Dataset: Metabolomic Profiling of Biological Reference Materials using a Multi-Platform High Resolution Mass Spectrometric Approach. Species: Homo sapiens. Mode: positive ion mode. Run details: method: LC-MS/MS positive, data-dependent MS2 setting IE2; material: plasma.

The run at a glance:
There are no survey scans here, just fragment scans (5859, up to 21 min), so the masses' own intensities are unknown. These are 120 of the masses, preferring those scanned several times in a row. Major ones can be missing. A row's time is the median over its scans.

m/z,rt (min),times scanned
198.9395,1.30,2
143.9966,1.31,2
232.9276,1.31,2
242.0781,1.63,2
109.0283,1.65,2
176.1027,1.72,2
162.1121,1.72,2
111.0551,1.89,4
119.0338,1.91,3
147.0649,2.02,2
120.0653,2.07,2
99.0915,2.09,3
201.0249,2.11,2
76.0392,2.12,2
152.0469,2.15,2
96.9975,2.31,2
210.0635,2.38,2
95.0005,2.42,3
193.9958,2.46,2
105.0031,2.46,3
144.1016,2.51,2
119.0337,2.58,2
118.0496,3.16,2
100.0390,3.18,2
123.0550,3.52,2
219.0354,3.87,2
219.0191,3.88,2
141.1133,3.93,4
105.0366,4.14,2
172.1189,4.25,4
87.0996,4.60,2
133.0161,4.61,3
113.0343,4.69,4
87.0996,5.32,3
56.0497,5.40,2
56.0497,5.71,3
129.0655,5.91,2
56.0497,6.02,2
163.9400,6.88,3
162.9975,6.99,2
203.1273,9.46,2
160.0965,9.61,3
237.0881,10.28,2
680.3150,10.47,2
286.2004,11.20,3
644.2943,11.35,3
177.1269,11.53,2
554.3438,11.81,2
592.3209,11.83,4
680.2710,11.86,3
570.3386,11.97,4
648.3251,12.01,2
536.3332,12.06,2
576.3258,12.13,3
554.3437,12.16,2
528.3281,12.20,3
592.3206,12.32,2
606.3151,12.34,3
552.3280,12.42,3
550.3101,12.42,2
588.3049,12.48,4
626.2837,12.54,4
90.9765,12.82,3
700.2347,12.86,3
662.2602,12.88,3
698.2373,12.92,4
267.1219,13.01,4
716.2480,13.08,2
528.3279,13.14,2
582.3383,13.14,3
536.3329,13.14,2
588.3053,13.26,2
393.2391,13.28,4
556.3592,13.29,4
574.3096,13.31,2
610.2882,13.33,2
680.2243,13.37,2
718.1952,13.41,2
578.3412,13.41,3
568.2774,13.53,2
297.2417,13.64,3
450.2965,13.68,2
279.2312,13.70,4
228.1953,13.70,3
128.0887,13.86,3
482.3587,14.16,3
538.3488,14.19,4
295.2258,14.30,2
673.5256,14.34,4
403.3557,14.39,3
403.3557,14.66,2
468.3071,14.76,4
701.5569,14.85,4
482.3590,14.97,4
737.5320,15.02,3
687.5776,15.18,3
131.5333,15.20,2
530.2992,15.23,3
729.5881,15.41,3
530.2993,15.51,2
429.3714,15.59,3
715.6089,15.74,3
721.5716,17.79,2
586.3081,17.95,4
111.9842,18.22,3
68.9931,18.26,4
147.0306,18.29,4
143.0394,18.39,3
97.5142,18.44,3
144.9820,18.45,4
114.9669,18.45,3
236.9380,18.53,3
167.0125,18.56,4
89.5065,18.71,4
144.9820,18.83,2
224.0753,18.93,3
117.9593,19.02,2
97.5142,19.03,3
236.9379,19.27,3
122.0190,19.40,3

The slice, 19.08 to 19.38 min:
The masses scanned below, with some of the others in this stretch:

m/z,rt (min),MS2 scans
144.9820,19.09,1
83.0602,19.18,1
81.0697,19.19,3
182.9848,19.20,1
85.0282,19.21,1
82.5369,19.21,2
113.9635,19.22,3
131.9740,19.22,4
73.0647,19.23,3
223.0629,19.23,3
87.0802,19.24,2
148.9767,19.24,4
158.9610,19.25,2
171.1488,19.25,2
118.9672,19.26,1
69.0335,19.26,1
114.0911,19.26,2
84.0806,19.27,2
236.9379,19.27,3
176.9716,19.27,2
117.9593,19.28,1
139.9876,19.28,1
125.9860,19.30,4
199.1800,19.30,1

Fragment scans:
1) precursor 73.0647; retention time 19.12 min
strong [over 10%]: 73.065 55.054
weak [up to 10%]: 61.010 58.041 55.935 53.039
Ion C4H9O+, likely [M+H]+ of C4H8O; structure open. Estimated probability 0.88.
Fragment ions: 55.054 = C4H7+ (H2O lost); 73.065 = C4H9O+ precursor
Ranked candidates for C4H8O [M+H]+: 18% Butanal, CCCC=O; 9% 2-methylpropanal, CC(C)C=O; 7% Butanone, CCC(C)=O; 5% Cyclobutanol, OC1CCC1; 3% Tetrahydrofuran, C1CCOC1; 58% none of these

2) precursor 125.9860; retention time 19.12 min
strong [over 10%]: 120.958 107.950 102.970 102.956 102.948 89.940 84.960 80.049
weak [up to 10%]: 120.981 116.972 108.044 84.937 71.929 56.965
Likely inorganic or metal-containing ion. Estimated probability 0.80.

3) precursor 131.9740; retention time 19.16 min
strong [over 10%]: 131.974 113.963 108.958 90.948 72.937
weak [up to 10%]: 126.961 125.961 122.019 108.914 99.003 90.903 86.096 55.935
Likely inorganic or metal-containing ion. Estimated probability 0.80.

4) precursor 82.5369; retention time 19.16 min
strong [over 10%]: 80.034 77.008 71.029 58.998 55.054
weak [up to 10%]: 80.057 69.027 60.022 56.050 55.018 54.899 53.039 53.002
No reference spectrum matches. No confident formula.

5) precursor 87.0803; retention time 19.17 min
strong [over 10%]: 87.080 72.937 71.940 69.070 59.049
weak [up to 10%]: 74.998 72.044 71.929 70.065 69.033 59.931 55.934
Ion C5H11O+, likely [M+H]+ of C5H10O; structure open.

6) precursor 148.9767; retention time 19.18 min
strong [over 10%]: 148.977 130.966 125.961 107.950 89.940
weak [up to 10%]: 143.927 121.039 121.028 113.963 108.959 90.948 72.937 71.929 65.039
Likely inorganic or metal-containing ion. Estimated probability 0.80.

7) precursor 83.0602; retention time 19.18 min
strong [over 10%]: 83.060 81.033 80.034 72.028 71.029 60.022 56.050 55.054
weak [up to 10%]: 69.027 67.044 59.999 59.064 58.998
Ion C4H7N2+, likely [M+H]+ of C4H6N2; structure open.

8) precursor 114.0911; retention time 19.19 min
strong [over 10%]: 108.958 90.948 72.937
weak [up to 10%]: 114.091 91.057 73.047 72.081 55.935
Best ion formula, uncertain: C6H12NO+. Much of the strong signal is not assigned to this ion.

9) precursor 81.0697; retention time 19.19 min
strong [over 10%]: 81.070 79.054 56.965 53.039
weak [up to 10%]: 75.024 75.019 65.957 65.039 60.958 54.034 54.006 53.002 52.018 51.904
The ion is C6H9+. A better scan would help confirm this.

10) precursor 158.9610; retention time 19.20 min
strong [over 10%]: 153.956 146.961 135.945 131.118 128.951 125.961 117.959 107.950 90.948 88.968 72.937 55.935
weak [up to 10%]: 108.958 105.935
Likely inorganic or metal-containing ion. Estimated probability 0.80.

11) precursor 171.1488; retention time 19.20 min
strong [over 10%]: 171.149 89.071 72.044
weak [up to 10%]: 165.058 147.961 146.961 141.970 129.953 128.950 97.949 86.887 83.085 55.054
Ion C9H19N2O+, likely [M+H]+ of C9H18N2O; structure open. Estimated probability 0.89.
Fragment ions: 55.054 = C4H7+ (C5H12N2O lost); 72.044 = C3H6NO+ (C6H13N lost); 83.085 = C6H11+ (C3H8N2O lost); 89.071 = C3H9N2O+ (C6H10 lost); 171.149 = C9H19N2O+ precursor
Ranked candidates for C9H18N2O [M+H]+: 28% 3-Cyclohexyl-1,1-dimethylurea, CN(C)C(=O)NC1CCCCC1; 72% none of these

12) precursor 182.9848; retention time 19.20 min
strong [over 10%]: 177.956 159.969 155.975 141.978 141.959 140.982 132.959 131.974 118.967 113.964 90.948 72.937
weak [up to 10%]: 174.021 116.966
Likely inorganic or metal-containing ion. Estimated probability 0.80.

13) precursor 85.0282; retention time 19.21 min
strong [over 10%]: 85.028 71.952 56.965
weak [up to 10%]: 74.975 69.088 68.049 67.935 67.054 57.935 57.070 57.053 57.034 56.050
Ion C4H5O2+, likely [M+H]+ of C4H4O2; structure open. Much of the strong signal is not assigned to this ion.

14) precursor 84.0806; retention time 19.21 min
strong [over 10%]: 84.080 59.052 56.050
The ion is C5H10N+. A better scan would help confirm this. Estimated probability 0.98.
Fragment ions: 56.050 = C3H6N+ (C2H4 lost); 84.080 = C5H10N+ precursor

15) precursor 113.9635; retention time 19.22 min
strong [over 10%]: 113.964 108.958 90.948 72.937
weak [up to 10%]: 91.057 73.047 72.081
Reads as iron adduct ion (FeC2H4NO+). Estimated probability 0.97.

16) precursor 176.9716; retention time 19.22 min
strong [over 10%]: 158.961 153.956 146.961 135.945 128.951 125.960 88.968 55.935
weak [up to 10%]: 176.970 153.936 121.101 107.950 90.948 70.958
Likely inorganic or metal-containing ion. Estimated probability 0.80.

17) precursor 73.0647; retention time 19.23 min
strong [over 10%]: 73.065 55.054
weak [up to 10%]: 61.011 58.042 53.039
Ion C4H9O+, likely [M+H]+ of C4H8O; structure open. Estimated probability 0.95. Likely class: Organooxygen compounds.
Fragment ions: 55.054 = C4H7+ (H2O lost); 73.065 = C4H9O+ precursor
Ranked candidates for C4H8O [M+H]+: 41% Butanone, CCC(C)=O; 11% 2-methylpropanal, CC(C)C=O; 48% none of these

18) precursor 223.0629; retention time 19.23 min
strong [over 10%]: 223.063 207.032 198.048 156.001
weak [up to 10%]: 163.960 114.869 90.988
Likely siloxane background ion. A better scan would help confirm this. Estimated probability 0.93.

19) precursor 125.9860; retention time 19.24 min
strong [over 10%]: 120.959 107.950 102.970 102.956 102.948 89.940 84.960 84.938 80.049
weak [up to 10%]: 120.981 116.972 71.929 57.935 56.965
Likely inorganic or metal-containing ion. Estimated probability 0.80.

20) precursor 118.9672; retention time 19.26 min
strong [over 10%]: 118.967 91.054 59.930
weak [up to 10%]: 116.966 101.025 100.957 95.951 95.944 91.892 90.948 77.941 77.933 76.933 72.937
Likely inorganic or metal-containing ion. Estimated probability 0.80.

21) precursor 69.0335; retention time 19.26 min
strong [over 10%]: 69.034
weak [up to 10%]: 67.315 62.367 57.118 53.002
The ion is C4H5O+. Another ion of the same compound would help confirm this. Estimated probability 0.92.
Fragment ions: 53.002 = C3HO+ (CH4 lost); 69.034 = C4H5O+ precursor

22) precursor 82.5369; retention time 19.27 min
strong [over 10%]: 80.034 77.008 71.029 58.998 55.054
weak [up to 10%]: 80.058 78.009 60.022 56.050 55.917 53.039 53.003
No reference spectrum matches. No confident formula.

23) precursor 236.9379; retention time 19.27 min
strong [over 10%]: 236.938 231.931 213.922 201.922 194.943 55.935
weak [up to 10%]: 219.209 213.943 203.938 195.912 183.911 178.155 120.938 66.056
Likely inorganic or metal-containing ion. Estimated probability 0.80.

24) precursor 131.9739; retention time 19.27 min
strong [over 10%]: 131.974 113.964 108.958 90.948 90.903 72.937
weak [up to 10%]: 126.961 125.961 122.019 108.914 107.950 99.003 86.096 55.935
Likely inorganic or metal-containing ion. Estimated probability 0.80.

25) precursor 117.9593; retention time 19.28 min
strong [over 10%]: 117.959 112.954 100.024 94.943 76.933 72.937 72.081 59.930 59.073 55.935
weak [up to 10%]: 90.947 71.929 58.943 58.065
Likely inorganic or metal-containing ion. Estimated probability 0.80.

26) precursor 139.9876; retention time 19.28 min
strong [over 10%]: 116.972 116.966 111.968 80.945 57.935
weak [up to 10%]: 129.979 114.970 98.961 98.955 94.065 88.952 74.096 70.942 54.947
Likely inorganic or metal-containing ion. Estimated probability 0.80.

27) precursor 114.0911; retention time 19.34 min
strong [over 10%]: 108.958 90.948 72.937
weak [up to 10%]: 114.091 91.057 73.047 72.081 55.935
Best ion formula, uncertain: C6H12NO+. Much of the strong signal is not assigned to this ion.

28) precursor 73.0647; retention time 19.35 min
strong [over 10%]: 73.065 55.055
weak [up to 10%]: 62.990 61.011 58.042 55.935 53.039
Ion C4H9O+, likely [M+H]+ of C4H8O; structure open. Estimated probability 0.95. Likely class: Organooxygen compounds.
Fragment ions: 55.055 = C4H7+ (H2O lost); 73.065 = C4H9O+ precursor
Ranked candidates for C4H8O [M+H]+: 20% Butanone, CCC(C)=O; 11% 2-methylpropanal, CC(C)C=O; 69% none of these

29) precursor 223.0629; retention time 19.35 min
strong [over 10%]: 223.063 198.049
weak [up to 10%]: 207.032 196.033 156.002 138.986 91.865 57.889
Likely siloxane background ion. A better scan would help confirm this. Estimated probability 0.93.

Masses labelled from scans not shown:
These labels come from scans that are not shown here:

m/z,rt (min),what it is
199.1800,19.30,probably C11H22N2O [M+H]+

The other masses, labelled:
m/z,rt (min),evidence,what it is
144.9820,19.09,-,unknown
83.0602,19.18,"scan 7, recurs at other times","probably C4H6N2 [M+H]+ (perhaps background, or a peak's tail)"
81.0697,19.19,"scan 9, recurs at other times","probably C6H9+ (perhaps background, or a peak's tail)"
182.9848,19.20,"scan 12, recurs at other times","probably an inorganic or metal-containing ion (perhaps background, or a peak's tail)"
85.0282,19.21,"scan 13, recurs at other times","probably C4H4O2 [M+H]+ (the spectrum may be mixed) (perhaps background, or a peak's tail)"
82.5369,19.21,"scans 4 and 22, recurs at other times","unknown (perhaps background, or a peak's tail)"
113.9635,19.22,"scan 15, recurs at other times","probably an iron adduct ion (perhaps background, or a peak's tail)"
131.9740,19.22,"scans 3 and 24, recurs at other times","probably an inorganic or metal-containing ion (perhaps background, or a peak's tail)"
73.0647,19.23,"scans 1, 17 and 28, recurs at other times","probably C4H8O [M+H]+ (perhaps background, or a peak's tail)"
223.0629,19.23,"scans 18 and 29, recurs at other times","probably a siloxane background ion (perhaps background, or a peak's tail)"
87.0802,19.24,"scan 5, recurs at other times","probably C5H10O [M+H]+ (perhaps background, or a peak's tail)"
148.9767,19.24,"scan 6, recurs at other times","probably an inorganic or metal-containing ion (perhaps background, or a peak's tail)"
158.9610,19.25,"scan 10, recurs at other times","probably an inorganic or metal-containing ion (perhaps background, or a peak's tail)"
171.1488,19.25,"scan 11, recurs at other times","probably C9H18N2O [M+H]+ (perhaps background, or a peak's tail)"
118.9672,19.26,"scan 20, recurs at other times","probably an inorganic or metal-containing ion (perhaps background, or a peak's tail)"
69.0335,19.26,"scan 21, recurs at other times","probably C4H5O+ (perhaps background, or a peak's tail)"
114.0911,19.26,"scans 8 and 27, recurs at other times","tentatively C6H12NO+ (the spectrum may be mixed) (perhaps background, or a peak's tail)"
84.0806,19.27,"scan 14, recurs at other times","probably C5H10N+ (perhaps background, or a peak's tail)"
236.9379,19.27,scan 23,probably an inorganic or metal-containing ion
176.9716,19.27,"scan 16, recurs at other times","probably an inorganic or metal-containing ion (perhaps background, or a peak's tail)"
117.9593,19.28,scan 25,probably an inorganic or metal-containing ion
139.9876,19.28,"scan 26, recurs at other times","probably an inorganic or metal-containing ion (perhaps background, or a peak's tail)"
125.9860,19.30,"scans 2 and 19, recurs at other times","probably an inorganic or metal-containing ion (perhaps background, or a peak's tail)"